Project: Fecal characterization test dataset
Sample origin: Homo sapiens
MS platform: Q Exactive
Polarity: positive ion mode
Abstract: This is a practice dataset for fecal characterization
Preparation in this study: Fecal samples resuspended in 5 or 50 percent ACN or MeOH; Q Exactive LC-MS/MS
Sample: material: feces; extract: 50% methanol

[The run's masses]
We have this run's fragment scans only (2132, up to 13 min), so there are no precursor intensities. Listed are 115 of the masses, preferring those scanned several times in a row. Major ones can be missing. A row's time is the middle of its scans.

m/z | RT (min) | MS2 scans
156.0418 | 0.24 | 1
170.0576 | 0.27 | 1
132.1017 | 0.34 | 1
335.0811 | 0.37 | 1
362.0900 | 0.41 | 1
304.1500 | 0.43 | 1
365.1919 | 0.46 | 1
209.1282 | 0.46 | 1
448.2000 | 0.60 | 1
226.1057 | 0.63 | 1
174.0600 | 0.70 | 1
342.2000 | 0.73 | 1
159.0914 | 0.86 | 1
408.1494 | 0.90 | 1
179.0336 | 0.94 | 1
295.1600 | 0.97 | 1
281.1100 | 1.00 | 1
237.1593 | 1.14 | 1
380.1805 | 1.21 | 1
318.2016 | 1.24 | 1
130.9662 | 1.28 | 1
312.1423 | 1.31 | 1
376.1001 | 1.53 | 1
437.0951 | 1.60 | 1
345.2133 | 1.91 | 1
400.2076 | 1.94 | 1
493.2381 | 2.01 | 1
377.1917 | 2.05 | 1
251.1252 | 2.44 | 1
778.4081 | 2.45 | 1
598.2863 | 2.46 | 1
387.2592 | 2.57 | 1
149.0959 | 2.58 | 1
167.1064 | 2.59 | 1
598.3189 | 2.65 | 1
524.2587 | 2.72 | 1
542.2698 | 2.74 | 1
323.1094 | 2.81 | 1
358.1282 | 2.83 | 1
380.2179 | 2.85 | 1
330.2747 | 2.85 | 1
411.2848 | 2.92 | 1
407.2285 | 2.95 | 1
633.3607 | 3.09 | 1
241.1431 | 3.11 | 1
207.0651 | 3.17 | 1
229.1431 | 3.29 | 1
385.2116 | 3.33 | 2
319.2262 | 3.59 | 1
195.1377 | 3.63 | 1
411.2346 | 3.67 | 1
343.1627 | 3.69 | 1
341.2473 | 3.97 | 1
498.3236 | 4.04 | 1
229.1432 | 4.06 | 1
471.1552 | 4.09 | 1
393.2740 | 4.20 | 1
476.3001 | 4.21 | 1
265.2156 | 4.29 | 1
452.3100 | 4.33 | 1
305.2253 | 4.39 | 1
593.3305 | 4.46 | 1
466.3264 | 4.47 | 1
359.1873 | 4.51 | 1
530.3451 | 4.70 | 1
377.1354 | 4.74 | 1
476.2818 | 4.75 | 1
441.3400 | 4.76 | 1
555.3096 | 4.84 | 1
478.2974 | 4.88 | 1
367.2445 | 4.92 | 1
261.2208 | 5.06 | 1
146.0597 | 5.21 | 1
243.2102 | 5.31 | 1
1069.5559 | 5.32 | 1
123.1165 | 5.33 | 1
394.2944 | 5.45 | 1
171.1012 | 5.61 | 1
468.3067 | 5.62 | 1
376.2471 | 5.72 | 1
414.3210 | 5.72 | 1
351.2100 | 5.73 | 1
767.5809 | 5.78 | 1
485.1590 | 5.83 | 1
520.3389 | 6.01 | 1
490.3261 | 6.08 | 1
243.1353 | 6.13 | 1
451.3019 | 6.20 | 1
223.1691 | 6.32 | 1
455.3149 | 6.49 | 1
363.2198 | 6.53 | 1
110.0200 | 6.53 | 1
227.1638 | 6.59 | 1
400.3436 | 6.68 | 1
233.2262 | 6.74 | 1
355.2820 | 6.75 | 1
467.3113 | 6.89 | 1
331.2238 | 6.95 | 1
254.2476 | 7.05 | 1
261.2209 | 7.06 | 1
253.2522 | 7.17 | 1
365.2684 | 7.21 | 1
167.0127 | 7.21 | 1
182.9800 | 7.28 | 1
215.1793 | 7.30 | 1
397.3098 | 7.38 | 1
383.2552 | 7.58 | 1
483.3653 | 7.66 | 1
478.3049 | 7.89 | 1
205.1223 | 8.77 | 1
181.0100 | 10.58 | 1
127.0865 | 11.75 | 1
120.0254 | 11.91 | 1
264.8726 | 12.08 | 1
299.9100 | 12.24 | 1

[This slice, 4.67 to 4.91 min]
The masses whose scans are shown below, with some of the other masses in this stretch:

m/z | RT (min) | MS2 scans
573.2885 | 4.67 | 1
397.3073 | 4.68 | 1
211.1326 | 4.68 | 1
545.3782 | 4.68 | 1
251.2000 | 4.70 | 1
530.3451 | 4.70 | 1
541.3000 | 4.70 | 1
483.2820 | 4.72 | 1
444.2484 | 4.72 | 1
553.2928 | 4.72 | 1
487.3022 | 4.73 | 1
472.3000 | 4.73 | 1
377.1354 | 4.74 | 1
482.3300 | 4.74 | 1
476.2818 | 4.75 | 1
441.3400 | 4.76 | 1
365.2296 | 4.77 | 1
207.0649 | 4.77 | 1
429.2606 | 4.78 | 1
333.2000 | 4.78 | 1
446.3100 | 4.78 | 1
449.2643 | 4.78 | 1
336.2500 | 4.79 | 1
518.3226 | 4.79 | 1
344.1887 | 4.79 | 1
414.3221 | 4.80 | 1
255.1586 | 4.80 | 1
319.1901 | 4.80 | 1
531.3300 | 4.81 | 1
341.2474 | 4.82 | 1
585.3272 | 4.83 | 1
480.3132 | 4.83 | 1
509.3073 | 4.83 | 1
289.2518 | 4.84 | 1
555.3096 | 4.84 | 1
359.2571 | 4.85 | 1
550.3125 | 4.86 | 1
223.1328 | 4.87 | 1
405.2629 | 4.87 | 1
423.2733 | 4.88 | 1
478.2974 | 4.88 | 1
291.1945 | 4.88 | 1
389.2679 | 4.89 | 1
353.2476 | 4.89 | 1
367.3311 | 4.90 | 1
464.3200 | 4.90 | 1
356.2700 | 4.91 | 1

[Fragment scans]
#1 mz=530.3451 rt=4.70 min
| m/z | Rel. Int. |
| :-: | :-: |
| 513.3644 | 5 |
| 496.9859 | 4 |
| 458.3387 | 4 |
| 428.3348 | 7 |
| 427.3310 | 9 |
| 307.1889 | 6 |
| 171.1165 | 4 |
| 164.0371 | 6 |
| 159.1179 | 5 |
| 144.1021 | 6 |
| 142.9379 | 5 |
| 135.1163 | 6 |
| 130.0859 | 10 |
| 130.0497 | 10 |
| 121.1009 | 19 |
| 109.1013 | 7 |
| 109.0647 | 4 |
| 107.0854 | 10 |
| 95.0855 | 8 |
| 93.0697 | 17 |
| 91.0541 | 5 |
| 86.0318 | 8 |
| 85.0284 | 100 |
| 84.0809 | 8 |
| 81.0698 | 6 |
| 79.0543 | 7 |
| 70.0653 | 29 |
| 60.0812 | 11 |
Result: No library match. No formula scored well. Low-mass fragments fit 144.1021 C7H14NO2+, 135.1163 C10H15+, 130.0859 C6H12NO2+, 130.0497 C5H8NO3+, 121.1009 C9H13+, 109.1013 C8H13+, 107.0854 C8H11+, 95.0855 C7H11+, 93.0697 C7H9+, 85.0284 C4H5O2+, 84.0809 C5H10N+, 81.0698 C6H9+, 79.0543 C6H7+, 70.0653 C4H8N+, 60.0812 C3H10N+. Commonly read as 85.0284 (the acylcarnitine marker), 70.0653 (proline immonium), though other structures fit.

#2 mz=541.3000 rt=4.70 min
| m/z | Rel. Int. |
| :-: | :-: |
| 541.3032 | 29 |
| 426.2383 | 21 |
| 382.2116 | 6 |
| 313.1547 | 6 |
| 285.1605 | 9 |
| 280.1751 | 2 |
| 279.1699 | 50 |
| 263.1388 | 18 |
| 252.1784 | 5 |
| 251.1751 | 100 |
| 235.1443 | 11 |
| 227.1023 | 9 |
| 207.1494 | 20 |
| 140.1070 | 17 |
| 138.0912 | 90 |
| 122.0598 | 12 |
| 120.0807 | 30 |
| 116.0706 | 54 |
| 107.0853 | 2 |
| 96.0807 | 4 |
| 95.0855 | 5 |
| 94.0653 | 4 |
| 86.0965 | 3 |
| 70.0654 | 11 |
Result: Likely formula C29H40N4O6 ([M+H]+, ion C29H41N4O6+).
Fragment ions: 541.3032: C29H41N4O6+ (precursor); 426.2383: C24H32N3O4+ (C5H9NO2 lost); 382.2116: C22H28N3O3+ (C7H13NO3 lost); 313.1547: C18H21N2O3+; 285.1605: C17H21N2O2+; 279.1699: C15H23N2O3+; 263.1388: C14H19N2O3+; 251.1751: C14H23N2O2+; 235.1443: C13H19N2O2+; 227.1023: C10H15N2O4+; 207.1494: C12H19N2O+; 140.1070: C8H14NO+; 138.0912: C8H12NO+; 122.0598: C7H8NO+; 120.0807: C8H10N+; 116.0706: C5H10NO2+; 96.0807: C6H10N+; 95.0855: C7H11+; 94.0653: C6H8N+; 70.0654: C4H8N+

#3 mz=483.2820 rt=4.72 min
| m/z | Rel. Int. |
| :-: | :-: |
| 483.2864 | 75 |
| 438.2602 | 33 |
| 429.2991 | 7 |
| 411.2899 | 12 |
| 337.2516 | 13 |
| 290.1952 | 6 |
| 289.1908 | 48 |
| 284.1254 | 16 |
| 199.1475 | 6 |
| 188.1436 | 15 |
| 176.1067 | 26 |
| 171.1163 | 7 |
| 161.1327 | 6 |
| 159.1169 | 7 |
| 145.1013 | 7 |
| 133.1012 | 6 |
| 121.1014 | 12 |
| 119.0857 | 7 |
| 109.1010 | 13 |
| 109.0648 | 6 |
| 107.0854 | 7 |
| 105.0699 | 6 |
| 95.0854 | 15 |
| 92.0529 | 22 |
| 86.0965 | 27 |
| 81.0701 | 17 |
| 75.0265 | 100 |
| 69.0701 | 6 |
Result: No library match. Ranked ion formulas (unconfirmed): C24H43N4O2S2+, score 0.09. Neutral losses: CH3NO to 438.2602. Low-mass fragments fit 171.1163 C13H15+, 161.1327 C12H17+, 159.1169 C12H15+, 145.1013 C11H13+, 133.1012 C10H13+, 121.1014 C9H13+, 119.0857 C9H11+, 109.1010 C8H13+, 109.0648 C7H9O+, 107.0854 C8H11+, 105.0699 C8H9+, 95.0854 C7H11+, 86.0965 C5H12N+, 81.0701 C6H9+, 69.0701 C5H9+. Commonly read as 86.0965 (leucine or isoleucine immonium), though other structures fit.

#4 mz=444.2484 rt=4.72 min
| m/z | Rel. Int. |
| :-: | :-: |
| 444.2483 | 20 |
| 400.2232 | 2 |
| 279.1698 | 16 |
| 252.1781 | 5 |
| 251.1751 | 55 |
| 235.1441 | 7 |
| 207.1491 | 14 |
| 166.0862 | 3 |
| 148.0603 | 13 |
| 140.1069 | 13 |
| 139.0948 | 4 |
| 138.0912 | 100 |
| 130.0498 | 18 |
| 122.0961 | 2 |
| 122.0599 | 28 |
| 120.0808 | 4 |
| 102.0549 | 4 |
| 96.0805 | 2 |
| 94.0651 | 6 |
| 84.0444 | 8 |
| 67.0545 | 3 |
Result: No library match. Ranked ion formulas (unconfirmed): C24H34N3O5+, score 0.76. The first would be C24H33N3O5 as [M+H]+. Assuming C24H34N3O5+: fragment formulas: 279.1698 C15H23N2O3+, 251.1751 C14H23N2O2+, 235.1441 C13H19N2O2+, 207.1491 C12H19N2O+, 148.0603 C5H10NO4+, 140.1069 C8H14NO+, 138.0912 C8H12NO+, 130.0498 C5H8NO3+, 122.0599 C7H8NO+, 102.0549 C4H8NO2+, 94.0651 C6H8N+, 84.0444 C4H6NO+.

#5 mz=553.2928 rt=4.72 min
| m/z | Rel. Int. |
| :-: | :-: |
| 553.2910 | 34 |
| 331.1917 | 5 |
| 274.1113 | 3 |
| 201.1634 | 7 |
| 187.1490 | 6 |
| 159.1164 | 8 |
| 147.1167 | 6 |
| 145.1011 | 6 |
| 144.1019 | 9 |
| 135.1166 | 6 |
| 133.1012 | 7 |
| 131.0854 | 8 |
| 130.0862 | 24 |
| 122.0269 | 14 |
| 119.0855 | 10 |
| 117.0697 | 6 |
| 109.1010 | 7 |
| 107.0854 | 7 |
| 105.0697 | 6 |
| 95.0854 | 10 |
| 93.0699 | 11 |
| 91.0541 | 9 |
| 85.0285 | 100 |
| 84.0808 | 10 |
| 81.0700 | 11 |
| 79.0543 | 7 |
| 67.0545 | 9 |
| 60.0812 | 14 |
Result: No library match. Ranked ion formulas (unconfirmed): C28H45N2O7S+, score 0.45. Low-mass fragments fit 159.1164 C12H15+, 147.1167 C11H15+, 145.1011 C11H13+, 144.1019 C7H14NO2+, 135.1166 C10H15+, 133.1012 C10H13+, 131.0854 C10H11+, 130.0862 C6H12NO2+, 119.0855 C9H11+, 117.0697 C9H9+, 109.1010 C8H13+, 107.0854 C8H11+, 105.0697 C8H9+, 95.0854 C7H11+, 93.0699 C7H9+, 91.0541 C7H7+, 85.0285 C4H5O2+, 84.0808 C5H10N+, 81.0700 C6H9+, 79.0543 C6H7+, 67.0545 C5H7+, 60.0812 C3H10N+. Commonly read as 85.0285 (the acylcarnitine marker), though other structures fit.

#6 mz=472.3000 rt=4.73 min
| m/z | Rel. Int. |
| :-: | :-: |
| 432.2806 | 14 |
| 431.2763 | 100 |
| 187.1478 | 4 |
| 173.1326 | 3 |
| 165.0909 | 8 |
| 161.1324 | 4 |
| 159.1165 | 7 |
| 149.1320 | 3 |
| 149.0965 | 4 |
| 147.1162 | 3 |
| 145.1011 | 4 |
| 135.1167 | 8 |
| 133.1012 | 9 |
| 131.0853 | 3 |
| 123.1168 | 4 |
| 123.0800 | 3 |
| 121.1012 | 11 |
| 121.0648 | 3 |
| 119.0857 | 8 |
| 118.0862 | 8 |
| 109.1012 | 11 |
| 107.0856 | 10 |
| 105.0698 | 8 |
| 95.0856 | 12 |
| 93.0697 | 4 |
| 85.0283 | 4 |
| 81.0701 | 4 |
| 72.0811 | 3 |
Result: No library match. Ranked ion formulas (unconfirmed): C23H42N3O7+, score 0.11. Low-mass fragments fit 159.1165 C12H15+, 135.1167 C10H15+, 133.1012 C10H13+, 121.1012 C9H13+, 119.0857 C9H11+, 118.0862 C5H12NO2+, 109.1012 C8H13+, 107.0856 C8H11+, 105.0698 C8H9+, 95.0856 C7H11+.

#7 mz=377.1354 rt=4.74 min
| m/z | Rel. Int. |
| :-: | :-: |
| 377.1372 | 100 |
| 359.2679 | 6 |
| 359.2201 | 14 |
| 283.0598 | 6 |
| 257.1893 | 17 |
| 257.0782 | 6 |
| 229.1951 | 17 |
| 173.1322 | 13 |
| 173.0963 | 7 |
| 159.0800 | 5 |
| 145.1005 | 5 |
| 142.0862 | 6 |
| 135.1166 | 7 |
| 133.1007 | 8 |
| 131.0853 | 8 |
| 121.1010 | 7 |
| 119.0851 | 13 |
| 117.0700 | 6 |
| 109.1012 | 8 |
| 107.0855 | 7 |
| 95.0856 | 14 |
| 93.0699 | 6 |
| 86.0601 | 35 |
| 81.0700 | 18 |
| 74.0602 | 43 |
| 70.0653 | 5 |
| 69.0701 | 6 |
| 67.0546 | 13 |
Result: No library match. Ranked ion formulas (unconfirmed): C19H25N2O2S2+, score 0.10. Low-mass fragments fit 173.1322 C13H17+, 145.1005 C11H13+, 142.0862 C7H12NO2+, 135.1166 C10H15+, 133.1007 C10H13+, 131.0853 C10H11+, 121.1010 C9H13+, 119.0851 C9H11+, 117.0700 C9H9+, 109.1012 C8H13+, 107.0855 C8H11+, 95.0856 C7H11+, 93.0699 C7H9+, 86.0601 C4H8NO+, 81.0700 C6H9+, 74.0602 C3H8NO+, 70.0653 C4H8N+, 69.0701 C5H9+, 67.0546 C5H7+.

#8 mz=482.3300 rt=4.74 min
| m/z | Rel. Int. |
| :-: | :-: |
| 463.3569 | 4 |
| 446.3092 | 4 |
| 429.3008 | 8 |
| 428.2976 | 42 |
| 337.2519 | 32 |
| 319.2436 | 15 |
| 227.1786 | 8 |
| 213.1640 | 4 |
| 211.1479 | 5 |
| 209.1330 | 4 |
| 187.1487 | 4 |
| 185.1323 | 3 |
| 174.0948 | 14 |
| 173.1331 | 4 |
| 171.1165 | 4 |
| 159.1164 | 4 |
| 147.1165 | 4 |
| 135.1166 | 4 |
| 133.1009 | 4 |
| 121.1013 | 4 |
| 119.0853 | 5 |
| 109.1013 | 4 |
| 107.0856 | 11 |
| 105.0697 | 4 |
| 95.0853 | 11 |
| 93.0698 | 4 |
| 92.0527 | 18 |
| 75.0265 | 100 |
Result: Likely formula C27H47NO4S ([M+H]+, ion C27H48NO4S+). Class: Steroids and steroid derivatives.
Structure candidates for C27H47NO4S [M+H]+, most likely first: CSCCNC(=O)CCC(C)C1CCC2C3C(O)CC4CC(O)CCC4(C)C3CC(O)C12C, p=0.45; CSCCNC(=O)CCC(C)C1CCC2C3C(O)C(O)C4CC(O)CCC4(C)C3CCC12C, p=0.14; CSCCNC(=O)CCC(C)C1C(O)CC2C3C(O)CC4CC(O)CCC4(C)C3CCC21C (in silico), p=0.03; not listed, p=0.38
Fragment ions: 446.3092: C27H44NO2S+ (2 H2O lost); 428.2976: C27H42NOS+ (3 H2O lost); 337.2519: C24H33O+; 227.1786: C17H23+; 213.1640: C16H21+; 211.1479: C16H19+; 209.1330: C16H17+; 187.1487: C14H19+; 174.0948: C8H16NOS+; 171.1165: C13H15+; 159.1164: C12H15+; 147.1165: C11H15+; 133.1009: C10H13+; 119.0853: C9H11+; 109.1013: C8H13+; 107.0856: C8H11+; 105.0697: C8H9+; 95.0853: C7H11+; 92.0527: C3H10NS+; 75.0265: C3H7S+

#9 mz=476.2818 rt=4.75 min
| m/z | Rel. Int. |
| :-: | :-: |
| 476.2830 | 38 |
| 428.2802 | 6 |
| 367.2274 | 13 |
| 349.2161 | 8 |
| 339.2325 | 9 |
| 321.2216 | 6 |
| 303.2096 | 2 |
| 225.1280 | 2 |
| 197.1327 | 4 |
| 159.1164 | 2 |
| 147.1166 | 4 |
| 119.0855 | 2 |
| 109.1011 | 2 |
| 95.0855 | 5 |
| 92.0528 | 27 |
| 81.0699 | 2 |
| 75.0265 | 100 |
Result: Likely formula C27H41NO4S ([M+H]+, ion C27H42NO4S+). Class: Steroids and steroid derivatives.
Structure candidates for C27H41NO4S [M+H]+, most likely first: CSCCNC(=O)CCC(C)C1CCC2C3CC(=O)C4CC(=O)CCC4(C)C3CC(=O)C12C (in silico), p=0.17; CSCCNC(=O)CCC(C)C1CCC2C3C(=O)CC4CC(=O)CCC4(C)C3CC(=O)C12C (in silico), p=0.06; not listed, p=0.77
Fragment ions: 476.2830: C27H42NO4S+ (precursor); 428.2802: C26H38NO4+ (CH4S lost); 367.2274: C24H31O3+; 349.2161: C24H29O2+; 339.2325: C23H31O2+ (C4H11NO2S lost); 321.2216: C23H29O+; 197.1327: C15H17+; 147.1166: C11H15+; 95.0855: C7H11+; 92.0528: C3H10NS+; 75.0265: C3H7S+

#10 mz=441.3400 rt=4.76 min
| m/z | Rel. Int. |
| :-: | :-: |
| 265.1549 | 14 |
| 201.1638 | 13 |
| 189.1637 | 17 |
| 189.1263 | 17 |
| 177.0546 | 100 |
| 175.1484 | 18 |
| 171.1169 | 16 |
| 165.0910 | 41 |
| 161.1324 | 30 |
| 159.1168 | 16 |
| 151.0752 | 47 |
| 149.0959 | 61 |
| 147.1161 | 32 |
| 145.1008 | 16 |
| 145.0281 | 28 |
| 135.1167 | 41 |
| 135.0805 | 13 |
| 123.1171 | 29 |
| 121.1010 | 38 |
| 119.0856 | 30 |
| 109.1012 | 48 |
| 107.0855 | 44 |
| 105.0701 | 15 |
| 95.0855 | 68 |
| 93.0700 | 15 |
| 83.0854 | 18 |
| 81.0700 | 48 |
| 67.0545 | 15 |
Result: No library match. No formula scored well. Low-mass fragments fit 171.1169 C13H15+, 161.1324 C12H17+, 159.1168 C12H15+, 149.0959 C10H13O+, 147.1161 C11H15+, 145.1008 C11H13+, 135.1167 C10H15+, 135.0805 C9H11O+, 123.1171 C9H15+, 121.1010 C9H13+, 119.0856 C9H11+, 109.1012 C8H13+, 107.0855 C8H11+, 105.0701 C8H9+, 95.0855 C7H11+, 93.0700 C7H9+, 83.0854 C6H11+, 81.0700 C6H9+, 67.0545 C5H7+.

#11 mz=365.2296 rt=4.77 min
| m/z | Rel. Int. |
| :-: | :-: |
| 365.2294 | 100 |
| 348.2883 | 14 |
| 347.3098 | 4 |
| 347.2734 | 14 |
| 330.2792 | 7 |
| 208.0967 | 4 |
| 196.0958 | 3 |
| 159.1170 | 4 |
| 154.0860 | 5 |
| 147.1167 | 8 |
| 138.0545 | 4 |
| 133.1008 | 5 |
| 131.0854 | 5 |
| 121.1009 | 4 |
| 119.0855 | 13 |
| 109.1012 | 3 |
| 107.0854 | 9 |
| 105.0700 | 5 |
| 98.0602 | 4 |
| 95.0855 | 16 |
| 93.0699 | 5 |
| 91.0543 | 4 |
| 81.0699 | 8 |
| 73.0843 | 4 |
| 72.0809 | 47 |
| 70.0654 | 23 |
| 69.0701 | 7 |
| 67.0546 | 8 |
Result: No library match. No formula scored well. Low-mass fragments fit 159.1170 C12H15+, 154.0860 C8H12NO2+, 147.1167 C11H15+, 138.0545 C7H8NO2+, 133.1008 C10H13+, 131.0854 C10H11+, 121.1009 C9H13+, 119.0855 C9H11+, 109.1012 C8H13+, 107.0854 C8H11+, 105.0700 C8H9+, 98.0602 C5H8NO+, 95.0855 C7H11+, 93.0699 C7H9+, 91.0543 C7H7+, 81.0699 C6H9+, 72.0809 C4H10N+, 70.0654 C4H8N+, 69.0701 C5H9+, 67.0546 C5H7+. Commonly read as 70.0654 (proline immonium), though other structures fit.

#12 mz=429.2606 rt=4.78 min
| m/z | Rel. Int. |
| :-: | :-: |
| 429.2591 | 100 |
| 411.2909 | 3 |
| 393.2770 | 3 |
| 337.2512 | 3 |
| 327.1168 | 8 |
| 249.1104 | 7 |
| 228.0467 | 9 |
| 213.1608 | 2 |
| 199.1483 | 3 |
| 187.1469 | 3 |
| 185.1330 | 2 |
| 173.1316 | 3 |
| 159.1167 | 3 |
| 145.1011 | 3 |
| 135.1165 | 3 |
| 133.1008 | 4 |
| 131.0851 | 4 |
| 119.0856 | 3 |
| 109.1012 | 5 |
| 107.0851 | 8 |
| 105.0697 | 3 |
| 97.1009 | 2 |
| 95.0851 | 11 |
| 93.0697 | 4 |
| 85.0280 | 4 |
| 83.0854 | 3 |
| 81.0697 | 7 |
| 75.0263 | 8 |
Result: Likely formula C24H38O5 ([M+Na]+, ion C24H38NaO5+).
Structure candidates for C24H38O5 [M+Na]+, most likely first: 3-Dehydrocholic acid, CC(CCC(=O)O)C1CCC2C3C(O)CC4CC(=O)CCC4(C)C3CC(O)C12C, p=0.24; not listed, p=0.76
Fragment ions: 429.2591: C24H38NaO5+ (precursor); 249.1104: C12H18NaO4+ (C12H20O lost); 199.1483: C15H19+; 185.1330: C14H17+; 173.1316: C13H17+; 159.1167: C12H15+; 145.1011: C11H13+; 135.1165: C10H15+; 133.1008: C10H13+; 131.0851: C10H11+; 119.0856: C9H11+; 109.1012: C8H13+; 107.0851: C8H11+; 105.0697: C8H9+; 97.1009: C7H13+; 95.0851: C7H11+; 93.0697: C7H9+; 85.0280: C4H5O2+; 83.0854: C6H11+; 81.0697: C6H9+

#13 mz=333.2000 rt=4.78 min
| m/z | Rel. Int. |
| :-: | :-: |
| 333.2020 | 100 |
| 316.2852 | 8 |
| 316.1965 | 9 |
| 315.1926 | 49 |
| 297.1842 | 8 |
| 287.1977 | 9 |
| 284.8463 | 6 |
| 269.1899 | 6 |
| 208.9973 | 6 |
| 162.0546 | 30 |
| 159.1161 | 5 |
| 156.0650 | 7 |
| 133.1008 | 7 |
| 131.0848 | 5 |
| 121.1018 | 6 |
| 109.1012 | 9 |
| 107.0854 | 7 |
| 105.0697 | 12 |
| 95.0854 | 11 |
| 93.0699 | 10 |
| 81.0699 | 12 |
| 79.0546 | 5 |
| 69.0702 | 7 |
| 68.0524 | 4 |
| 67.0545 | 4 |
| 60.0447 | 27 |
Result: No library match. No formula scored well. Low-mass fragments fit 159.1161 C12H15+, 133.1008 C10H13+, 121.1018 C9H13+, 109.1012 C8H13+, 107.0854 C8H11+, 105.0697 C8H9+, 95.0854 C7H11+, 93.0699 C7H9+, 81.0699 C6H9+, 79.0546 C6H7+, 69.0702 C5H9+, 67.0545 C5H7+, 60.0447 C2H6NO+.

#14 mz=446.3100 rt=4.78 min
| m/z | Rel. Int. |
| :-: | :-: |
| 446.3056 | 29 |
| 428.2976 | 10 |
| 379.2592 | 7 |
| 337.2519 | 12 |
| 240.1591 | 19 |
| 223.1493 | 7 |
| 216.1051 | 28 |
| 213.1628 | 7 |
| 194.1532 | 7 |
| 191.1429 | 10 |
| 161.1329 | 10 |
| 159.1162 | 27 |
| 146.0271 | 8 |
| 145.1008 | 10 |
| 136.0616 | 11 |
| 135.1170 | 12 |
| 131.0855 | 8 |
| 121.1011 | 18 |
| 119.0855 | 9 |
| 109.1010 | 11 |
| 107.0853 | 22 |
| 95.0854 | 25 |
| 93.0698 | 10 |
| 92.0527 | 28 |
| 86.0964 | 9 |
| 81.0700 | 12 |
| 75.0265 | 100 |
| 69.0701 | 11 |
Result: Elutes with scan 8, and together they fit one molecule, C27H47NO4S, as [M+H]+ there and [M+H-2H2O]+ here. Going by this scan only: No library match. No formula scored well. Low-mass fragments fit 161.1329 C12H17+, 159.1162 C12H15+, 145.1008 C11H13+, 136.0616 C5H6N5+, 135.1170 C10H15+, 131.0855 C10H11+, 121.1011 C9H13+, 119.0855 C9H11+, 109.1010 C8H13+, 107.0853 C8H11+, 95.0854 C7H11+, 93.0698 C7H9+, 86.0964 C5H12N+, 81.0700 C6H9+, 69.0701 C5H9+.

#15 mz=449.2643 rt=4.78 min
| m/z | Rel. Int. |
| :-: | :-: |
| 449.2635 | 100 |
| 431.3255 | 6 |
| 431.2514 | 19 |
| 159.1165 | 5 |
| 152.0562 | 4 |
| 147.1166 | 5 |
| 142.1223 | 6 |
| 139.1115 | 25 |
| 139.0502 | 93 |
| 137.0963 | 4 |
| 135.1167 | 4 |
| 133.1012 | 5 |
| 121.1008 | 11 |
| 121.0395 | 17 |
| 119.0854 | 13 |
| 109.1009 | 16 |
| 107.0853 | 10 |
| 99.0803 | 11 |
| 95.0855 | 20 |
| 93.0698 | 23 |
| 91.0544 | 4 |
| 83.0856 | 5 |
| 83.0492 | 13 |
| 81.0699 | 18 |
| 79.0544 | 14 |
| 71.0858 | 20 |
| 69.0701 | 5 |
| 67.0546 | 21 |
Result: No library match. Ranked ion formulas (unconfirmed): C24H37N2O6+, score 0.89. The first would be C24H36N2O6 as [M+H]+. Assuming C24H37N2O6+: assigned product ions: 159.1165 C12H15+, 152.0562 C4H10NO5+, 147.1166 C11H15+, 142.1223 C8H16NO+, 139.1115 C9H15O+, 139.0502 C6H7N2O2+, 137.0963 C9H13O+, 135.1167 C10H15+, 133.1012 C10H13+, 121.1008 C9H13+, 121.0395 C6H5N2O+, 119.0854 C9H11+, 109.1009 C8H13+, 107.0853 C8H11+, 99.0803 C6H11O+, 95.0855 C7H11+, 93.0698 C7H9+, 91.0544 C7H7+, 83.0856 C6H11+, 83.0492 C5H7O+, 81.0699 C6H9+, 79.0544 C6H7+, 71.0858 C5H11+, 69.0701 C5H9+, 67.0546 C5H7+.

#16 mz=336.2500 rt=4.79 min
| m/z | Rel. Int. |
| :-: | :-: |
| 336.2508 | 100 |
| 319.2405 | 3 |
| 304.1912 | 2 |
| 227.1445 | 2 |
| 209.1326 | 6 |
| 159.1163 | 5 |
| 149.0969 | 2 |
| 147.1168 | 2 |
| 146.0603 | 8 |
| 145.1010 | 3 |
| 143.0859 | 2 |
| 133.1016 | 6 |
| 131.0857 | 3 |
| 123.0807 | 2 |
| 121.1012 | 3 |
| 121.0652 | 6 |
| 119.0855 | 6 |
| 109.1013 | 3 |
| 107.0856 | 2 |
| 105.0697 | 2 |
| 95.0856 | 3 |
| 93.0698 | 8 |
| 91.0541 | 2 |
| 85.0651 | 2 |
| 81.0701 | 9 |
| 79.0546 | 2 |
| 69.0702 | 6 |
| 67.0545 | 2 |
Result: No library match. No formula scored well. Low-mass fragments fit 133.1016 C10H13+, 131.0857 C10H11+, 123.0807 C8H11O+, 121.1012 C9H13+, 121.0652 C8H9O+, 119.0855 C9H11+, 109.1013 C8H13+, 107.0856 C8H11+, 105.0697 C8H9+, 95.0856 C7H11+, 93.0698 C7H9+, 91.0541 C7H7+, 85.0651 C5H9O+, 81.0701 C6H9+, 79.0546 C6H7+, 69.0702 C5H9+, 67.0545 C5H7+. Commonly read as 91.0541 (benzyl or tropylium), though other structures fit.

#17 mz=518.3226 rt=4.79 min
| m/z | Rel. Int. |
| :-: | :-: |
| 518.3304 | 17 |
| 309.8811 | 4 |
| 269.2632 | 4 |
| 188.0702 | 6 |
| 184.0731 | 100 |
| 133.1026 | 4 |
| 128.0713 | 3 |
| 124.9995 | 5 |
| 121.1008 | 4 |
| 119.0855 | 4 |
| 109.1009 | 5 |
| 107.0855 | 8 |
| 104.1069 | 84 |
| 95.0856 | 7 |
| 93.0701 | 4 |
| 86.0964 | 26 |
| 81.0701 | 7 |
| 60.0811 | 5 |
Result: Level 3: LPC 18:3 | C26H48NO7P | [M+H]+.
Fragment ions: 188.0702: C11H10NO2+; 184.0731: C5H15NO4P+; 124.9995: C2H6O4P+; 119.0855: C9H11+; 109.1009: C8H13+; 107.0855: C8H11+; 104.1069: C5H14NO+; 95.0856: C7H11+; 93.0701: C7H9+; 86.0964: C5H12N+; 81.0701: C6H9+; 60.0811: C3H10N+

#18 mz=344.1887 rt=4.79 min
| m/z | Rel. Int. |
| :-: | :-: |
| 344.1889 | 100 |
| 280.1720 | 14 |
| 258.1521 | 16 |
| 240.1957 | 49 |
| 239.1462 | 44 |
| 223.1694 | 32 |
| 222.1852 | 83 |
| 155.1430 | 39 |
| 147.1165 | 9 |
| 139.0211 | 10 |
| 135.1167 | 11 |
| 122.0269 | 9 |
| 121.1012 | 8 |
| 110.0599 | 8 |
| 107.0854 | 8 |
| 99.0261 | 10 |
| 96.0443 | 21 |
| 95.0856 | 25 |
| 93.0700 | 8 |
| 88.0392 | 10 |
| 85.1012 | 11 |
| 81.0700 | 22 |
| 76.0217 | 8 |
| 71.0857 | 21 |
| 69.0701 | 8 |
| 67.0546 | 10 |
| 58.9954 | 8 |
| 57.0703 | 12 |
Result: Likely formula C17H29NO4S ([M+H]+, ion C17H30NO4S+). Class: Carboxylic acids and derivatives.
Fragment ions: 344.1889: C17H30NO4S+ (precursor); 280.1720: C16H26NOS+ (CH2O2 + H2O lost); 258.1521: C13H24NO2S+ (C4H6O2 lost); 240.1957: C14H26NO2+ (C3H4O2S lost); 239.1462: C14H23OS+ (C3H7NO3 lost); 223.1694: C14H23O2+ (C3H7NO2S lost); 222.1852: C14H24NO+ (C3H6O3S lost); 155.1430: C10H19O+ (C7H11NO3S lost); 147.1165: C11H15+ (C6H15NO4S lost); 139.0211: C7H7OS+; 135.1167: C10H15+; 122.0269: C3H8NO2S+; 121.1012: C9H13+; 110.0599: C6H8NO+; 107.0854: C8H11+; 99.0261: C5H7S+; 96.0443: C5H6NO+; 95.0856: C7H11+; 93.0700: C7H9+; 88.0392: C3H6NO2+; 85.1012: C6H13+; 81.0700: C6H9+; 76.0217: C2H6NS+; 71.0857: C5H11+; 69.0701: C5H9+; 67.0546: C5H7+; 58.9954: C2H3S+; 57.0703: C4H9+

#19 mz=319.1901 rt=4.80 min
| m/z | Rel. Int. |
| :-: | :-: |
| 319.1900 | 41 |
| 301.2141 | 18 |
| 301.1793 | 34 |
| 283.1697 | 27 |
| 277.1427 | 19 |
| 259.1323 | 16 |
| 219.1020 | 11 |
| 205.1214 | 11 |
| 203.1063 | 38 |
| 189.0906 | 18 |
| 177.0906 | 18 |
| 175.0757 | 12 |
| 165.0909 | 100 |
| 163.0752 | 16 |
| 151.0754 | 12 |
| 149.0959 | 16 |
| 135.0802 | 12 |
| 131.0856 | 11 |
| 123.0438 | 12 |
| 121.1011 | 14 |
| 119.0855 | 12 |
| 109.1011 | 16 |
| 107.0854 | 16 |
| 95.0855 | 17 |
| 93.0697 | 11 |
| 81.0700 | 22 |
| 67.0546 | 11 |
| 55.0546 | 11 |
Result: Composition C19H27O4+; not identified further.
Fragment ions: 319.1900: C19H27O4+ (precursor); 301.1793: C19H25O3+ (H2O lost); 283.1697: C19H23O2+ (2 H2O lost); 277.1427: C16H21O4+ (C3H6 lost); 259.1323: C16H19O3+ (C3H8O lost); 219.1020: C13H15O3+ (C6H12O lost); 205.1214: C13H17O2+ (C6H10O2 lost); 203.1063: C13H15O2+ (C6H12O2 lost); 189.0906: C12H13O2+ (C7H14O2 lost); 177.0906: C11H13O2+ (C8H14O2 lost); 175.0757: C11H11O2+ (C8H16O2 lost); 165.0909: C10H13O2+ (C9H14O2 lost); 163.0752: C10H11O2+ (C9H16O2 lost); 151.0754: C9H11O2+ (C10H16O2 lost); 149.0959: C10H13O+ (C9H14O3 lost); 135.0802: C9H11O+ (C10H16O3 lost); 131.0856: C10H11+ (C9H16O4 lost); 123.0438: C7H7O2+ (C12H20O2 lost); 121.1011: C9H13+ (C10H14O4 lost); 119.0855: C9H11+; 109.1011: C8H13+; 107.0854: C8H11+; 95.0855: C7H11+; 93.0697: C7H9+; 81.0700: C6H9+; 67.0546: C5H7+; 55.0546: C4H7+

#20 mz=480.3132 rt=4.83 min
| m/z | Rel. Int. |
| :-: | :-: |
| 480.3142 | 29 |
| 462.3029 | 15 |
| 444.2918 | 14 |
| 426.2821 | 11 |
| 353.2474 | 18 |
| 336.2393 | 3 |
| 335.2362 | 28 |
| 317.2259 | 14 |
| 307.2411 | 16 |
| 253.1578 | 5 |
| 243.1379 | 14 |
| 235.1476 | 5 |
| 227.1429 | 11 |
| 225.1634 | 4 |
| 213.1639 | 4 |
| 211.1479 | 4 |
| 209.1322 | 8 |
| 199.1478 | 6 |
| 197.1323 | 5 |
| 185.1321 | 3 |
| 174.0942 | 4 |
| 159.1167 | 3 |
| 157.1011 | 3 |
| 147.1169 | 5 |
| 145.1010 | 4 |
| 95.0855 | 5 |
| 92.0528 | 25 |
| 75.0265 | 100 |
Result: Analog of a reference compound (CSCCNC1CCC2(C)C(C1)CC(O)C1C2CC(O)C2(C)C(C(C)CCC(=O)O)CCC12); mass difference -2.0157, -H2. Likely C27H45NO4S, observed as [M+H]+. Treat the relationship as a lead only.
Fragment ions: 480.3142: C27H46NO4S+ (precursor); 462.3029: C27H44NO3S+ (H2O lost); 444.2918: C27H42NO2S+ (2 H2O lost); 353.2474: C24H33O2+; 335.2362: C24H31O+; 317.2259: C24H29+; 243.1379: C16H19O2+; 227.1429: C16H19O+; 225.1634: C17H21+; 213.1639: C16H21+; 211.1479: C16H19+; 209.1322: C16H17+; 199.1478: C15H19+; 197.1323: C15H17+; 185.1321: C14H17+; 159.1167: C12H15+; 157.1011: C12H13+; 147.1169: C11H15+; 145.1010: C11H13+; 95.0855: C7H11+; 92.0528: C3H10NS+; 75.0265: C3H7S+

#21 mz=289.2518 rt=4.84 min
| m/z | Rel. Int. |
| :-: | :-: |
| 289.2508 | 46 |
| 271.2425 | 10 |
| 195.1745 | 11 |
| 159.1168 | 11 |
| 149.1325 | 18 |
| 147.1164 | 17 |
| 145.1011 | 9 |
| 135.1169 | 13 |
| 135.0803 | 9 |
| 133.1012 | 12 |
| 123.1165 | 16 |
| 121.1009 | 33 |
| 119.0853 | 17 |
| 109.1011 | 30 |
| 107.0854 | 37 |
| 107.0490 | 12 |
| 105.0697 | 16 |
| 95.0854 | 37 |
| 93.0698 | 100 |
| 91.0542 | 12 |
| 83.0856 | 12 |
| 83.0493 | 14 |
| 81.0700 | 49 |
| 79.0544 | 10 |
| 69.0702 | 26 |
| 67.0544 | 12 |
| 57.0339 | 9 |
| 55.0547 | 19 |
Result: Composition C20H33O+; not identified further. Class: Prenol lipids.
Fragment ions: 289.2508: C20H33O+ (precursor); 271.2425: C20H31+ (H2O lost); 195.1745: C13H23O+ (C7H10 lost); 159.1168: C12H15+ (C8H18O lost); 149.1325: C11H17+ (C9H16O lost); 147.1164: C11H15+ (C9H18O lost); 145.1011: C11H13+ (C9H20O lost); 135.1169: C10H15+ (C10H18O lost); 135.0803: C9H11O+ (C11H22 lost); 133.1012: C10H13+ (C10H20O lost); 123.1165: C9H15+ (C11H18O lost); 121.1009: C9H13+ (C11H20O lost); 119.0853: C9H11+ (C11H22O lost); 109.1011: C8H13+ (C12H20O lost); 107.0854: C8H11+ (C12H22O lost); 107.0490: C7H7O+ (C13H26 lost); 105.0697: C8H9+ (C12H24O lost); 95.0854: C7H11+ (C13H22O lost); 93.0698: C7H9+ (C13H24O lost); 91.0542: C7H7+ (C13H26O lost); 83.0856: C6H11+; 83.0493: C5H7O+; 81.0700: C6H9+; 79.0544: C6H7+; 69.0702: C5H9+; 67.0544: C5H7+; 57.0339: C3H5O+; 55.0547: C4H7+

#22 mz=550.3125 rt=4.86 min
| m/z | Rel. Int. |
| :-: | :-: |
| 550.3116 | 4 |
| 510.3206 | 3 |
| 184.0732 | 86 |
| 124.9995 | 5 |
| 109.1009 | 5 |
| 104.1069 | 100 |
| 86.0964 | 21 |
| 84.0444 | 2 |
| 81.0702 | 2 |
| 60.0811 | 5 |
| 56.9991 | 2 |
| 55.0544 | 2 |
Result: Composition C26H49NO9P+; not identified further. Class: Glycerophospholipids.
Fragment ions: 550.3116: C26H49NO9P+ (precursor); 184.0732: C5H15NO4P+; 124.9995: C2H6O4P+; 109.1009: C8H13+; 104.1069: C5H14NO+; 86.0964: C5H12N+; 60.0811: C3H10N+

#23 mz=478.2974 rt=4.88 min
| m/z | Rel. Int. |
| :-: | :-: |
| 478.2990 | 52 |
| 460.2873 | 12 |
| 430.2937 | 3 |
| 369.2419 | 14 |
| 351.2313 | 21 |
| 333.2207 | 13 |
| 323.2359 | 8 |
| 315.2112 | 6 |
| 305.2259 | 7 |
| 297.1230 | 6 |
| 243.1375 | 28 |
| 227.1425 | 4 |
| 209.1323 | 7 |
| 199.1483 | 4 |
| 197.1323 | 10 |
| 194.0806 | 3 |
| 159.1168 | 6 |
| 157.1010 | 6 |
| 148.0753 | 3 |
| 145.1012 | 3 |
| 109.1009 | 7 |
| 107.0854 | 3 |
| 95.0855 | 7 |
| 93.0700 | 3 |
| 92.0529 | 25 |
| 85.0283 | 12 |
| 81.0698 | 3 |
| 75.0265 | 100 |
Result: Likely formula C27H43NO4S ([M+H]+, ion C27H44NO4S+). Class: Steroids and steroid derivatives.
Structure candidates for C27H43NO4S [M+H]+, most likely first: CSCCNC(=O)CCC(C)C1CCC2C3C(=O)CC4CC(O)CCC4(C)C3CC(=O)C12C (in silico), p=0.14; not listed, p=0.86
Fragment ions: 478.2990: C27H44NO4S+ (precursor); 460.2873: C27H42NO3S+ (H2O lost); 369.2419: C24H33O3+; 351.2313: C24H31O2+; 333.2207: C24H29O+; 323.2359: C23H31O+; 315.2112: C24H27+; 243.1375: C16H19O2+; 209.1323: C16H17+; 197.1323: C15H17+; 159.1168: C12H15+; 157.1010: C12H13+; 109.1009: C8H13+; 95.0855: C7H11+; 92.0529: C3H10NS+; 85.0283: C4H5O2+; 75.0265: C3H7S+

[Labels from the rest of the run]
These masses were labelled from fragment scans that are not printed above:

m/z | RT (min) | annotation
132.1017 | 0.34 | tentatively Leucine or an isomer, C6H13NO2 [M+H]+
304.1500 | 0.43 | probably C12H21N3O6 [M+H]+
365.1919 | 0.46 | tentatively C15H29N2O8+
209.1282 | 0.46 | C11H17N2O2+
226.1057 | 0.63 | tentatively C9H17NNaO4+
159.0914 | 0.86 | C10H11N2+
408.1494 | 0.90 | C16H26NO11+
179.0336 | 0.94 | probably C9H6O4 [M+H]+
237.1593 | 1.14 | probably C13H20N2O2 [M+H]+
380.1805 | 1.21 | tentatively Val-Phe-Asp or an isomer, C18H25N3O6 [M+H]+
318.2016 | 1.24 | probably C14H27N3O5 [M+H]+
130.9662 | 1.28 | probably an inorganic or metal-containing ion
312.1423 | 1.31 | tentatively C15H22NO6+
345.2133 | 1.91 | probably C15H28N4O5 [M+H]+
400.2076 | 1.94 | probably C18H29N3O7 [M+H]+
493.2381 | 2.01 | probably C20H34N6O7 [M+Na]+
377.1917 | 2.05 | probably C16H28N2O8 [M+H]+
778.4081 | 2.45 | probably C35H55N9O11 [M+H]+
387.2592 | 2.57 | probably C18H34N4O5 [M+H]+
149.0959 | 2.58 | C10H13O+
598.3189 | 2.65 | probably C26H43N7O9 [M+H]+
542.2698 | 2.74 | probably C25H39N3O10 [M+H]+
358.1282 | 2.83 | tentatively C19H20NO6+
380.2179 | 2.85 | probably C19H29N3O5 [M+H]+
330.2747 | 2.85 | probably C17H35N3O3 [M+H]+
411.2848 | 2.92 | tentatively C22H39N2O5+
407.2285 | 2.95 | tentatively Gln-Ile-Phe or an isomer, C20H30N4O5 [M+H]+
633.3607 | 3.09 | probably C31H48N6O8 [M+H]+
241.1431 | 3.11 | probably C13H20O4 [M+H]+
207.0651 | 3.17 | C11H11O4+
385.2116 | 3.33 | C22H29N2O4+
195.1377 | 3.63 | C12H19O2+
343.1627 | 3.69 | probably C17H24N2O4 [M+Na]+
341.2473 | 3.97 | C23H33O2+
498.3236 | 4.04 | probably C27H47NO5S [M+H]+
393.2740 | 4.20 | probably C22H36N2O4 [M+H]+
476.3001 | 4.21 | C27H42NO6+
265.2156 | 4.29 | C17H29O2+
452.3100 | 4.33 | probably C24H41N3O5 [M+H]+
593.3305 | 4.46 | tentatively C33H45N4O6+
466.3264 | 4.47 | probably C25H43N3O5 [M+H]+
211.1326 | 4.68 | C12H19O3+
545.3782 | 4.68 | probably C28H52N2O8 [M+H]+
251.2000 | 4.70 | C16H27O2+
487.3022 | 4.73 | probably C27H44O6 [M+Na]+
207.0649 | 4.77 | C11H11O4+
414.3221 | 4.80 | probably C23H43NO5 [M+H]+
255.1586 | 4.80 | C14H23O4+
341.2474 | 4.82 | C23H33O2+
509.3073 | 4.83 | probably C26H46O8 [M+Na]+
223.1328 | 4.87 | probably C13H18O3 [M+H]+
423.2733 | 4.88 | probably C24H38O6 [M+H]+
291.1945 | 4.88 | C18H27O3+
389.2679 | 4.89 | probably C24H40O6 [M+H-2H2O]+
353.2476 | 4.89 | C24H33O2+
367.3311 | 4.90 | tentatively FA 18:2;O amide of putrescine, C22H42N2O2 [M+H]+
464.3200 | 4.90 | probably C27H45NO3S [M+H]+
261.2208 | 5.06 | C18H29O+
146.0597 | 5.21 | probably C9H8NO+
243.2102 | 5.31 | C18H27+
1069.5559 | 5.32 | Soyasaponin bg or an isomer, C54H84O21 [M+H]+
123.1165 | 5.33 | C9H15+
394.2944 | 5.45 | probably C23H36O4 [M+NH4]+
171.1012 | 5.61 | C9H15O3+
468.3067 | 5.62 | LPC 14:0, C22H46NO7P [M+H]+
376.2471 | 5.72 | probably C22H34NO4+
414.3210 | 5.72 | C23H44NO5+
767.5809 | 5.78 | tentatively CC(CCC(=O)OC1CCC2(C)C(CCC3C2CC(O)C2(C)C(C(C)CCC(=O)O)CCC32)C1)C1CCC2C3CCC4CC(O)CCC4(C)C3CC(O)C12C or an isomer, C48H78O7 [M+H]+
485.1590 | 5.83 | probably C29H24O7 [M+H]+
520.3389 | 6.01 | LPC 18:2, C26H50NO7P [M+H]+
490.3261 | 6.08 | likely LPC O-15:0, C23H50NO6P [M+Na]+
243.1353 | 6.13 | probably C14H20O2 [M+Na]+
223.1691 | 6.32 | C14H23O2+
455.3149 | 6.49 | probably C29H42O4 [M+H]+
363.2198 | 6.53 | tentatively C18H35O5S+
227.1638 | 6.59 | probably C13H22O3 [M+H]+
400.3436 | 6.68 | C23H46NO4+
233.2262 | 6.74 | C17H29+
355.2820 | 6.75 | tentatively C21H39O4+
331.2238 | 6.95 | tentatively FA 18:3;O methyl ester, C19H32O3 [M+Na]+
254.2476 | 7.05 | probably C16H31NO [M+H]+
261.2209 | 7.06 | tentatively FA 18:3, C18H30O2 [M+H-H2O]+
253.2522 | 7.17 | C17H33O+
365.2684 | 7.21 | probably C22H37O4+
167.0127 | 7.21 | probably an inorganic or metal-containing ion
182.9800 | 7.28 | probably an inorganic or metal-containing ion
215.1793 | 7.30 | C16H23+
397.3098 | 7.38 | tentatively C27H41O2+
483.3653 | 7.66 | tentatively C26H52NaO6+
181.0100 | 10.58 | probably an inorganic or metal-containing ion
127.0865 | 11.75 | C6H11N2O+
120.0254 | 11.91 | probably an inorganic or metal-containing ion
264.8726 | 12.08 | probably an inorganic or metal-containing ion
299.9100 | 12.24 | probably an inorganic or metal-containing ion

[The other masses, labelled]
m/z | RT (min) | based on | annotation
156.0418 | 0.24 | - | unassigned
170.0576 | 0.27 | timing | probably [M+K]+ of the molecule that gives 132.1017 (tentatively Leucine or an isomer)
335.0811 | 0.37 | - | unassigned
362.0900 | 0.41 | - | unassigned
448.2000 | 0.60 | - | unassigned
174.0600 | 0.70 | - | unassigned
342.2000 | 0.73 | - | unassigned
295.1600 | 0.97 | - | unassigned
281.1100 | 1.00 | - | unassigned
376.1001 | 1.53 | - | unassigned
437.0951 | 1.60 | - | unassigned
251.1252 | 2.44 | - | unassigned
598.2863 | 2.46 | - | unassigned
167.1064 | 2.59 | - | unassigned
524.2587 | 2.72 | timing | probably [M+H-H2O]+ of the molecule that gives 542.2698 (C25H39N3O10)
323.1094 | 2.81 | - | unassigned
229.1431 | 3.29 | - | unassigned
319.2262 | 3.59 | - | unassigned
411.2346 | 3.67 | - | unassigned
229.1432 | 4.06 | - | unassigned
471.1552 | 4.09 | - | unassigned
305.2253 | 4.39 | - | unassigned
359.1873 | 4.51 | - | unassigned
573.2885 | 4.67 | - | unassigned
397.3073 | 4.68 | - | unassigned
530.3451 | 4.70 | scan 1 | unassigned
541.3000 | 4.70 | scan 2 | probably C29H40N4O6 [M+H]+
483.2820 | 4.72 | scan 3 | unassigned
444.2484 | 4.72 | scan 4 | unassigned
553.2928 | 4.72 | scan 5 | unassigned
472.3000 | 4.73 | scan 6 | unassigned
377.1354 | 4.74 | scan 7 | unassigned
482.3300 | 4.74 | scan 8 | probably C27H47NO4S [M+H]+
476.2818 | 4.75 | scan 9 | probably C27H41NO4S [M+H]+
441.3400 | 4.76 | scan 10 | unassigned
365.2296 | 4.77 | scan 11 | unassigned
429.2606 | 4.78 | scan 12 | probably C24H38O5 [M+Na]+
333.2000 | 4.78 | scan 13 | unassigned
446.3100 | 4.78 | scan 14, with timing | probably [M+H-2H2O]+ of the molecule that gives 482.3300 (C27H47NO4S)
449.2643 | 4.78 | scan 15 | unassigned
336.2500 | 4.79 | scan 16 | unassigned
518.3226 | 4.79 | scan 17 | LPC 18:3, C26H48NO7P [M+H]+
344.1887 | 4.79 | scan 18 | probably C17H29NO4S [M+H]+
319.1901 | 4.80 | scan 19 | C19H27O4+
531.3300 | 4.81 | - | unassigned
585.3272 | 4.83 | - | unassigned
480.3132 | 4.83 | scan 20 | probably C27H45NO4S [M+H]+
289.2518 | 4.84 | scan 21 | C20H33O+
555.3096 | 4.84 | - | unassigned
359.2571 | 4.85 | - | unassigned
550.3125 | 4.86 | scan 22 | C26H49NO9P+
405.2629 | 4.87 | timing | probably [M+H-H2O]+ of the molecule that gives 423.2733 (C24H38O6)
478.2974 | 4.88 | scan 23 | probably C27H43NO4S [M+H]+
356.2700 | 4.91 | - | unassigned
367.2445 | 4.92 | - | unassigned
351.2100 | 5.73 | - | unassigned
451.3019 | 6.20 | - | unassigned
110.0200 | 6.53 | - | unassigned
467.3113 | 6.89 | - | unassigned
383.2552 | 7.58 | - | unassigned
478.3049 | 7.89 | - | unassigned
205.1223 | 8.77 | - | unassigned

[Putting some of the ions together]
- At 0.34 min, 2 masses probably come from one molecule, tentatively Leucine or an isomer (C6H13NO2): 132.1017 [M+H]+ and 170.0576 [M+K]+.
- At 2.74 min, 2 masses probably come from one molecule, C25H39N3O10: 542.2698 [M+H]+ and 524.2587 [M+H-H2O]+.
- At 4.74 min, 2 masses probably come from one molecule, C27H47NO4S: 482.3300 [M+H]+ and 446.3100 [M+H-2H2O]+.
- At 4.88 min, 2 masses probably come from one molecule, C24H38O6: 423.2733 [M+H]+ and 405.2629 [M+H-H2O]+.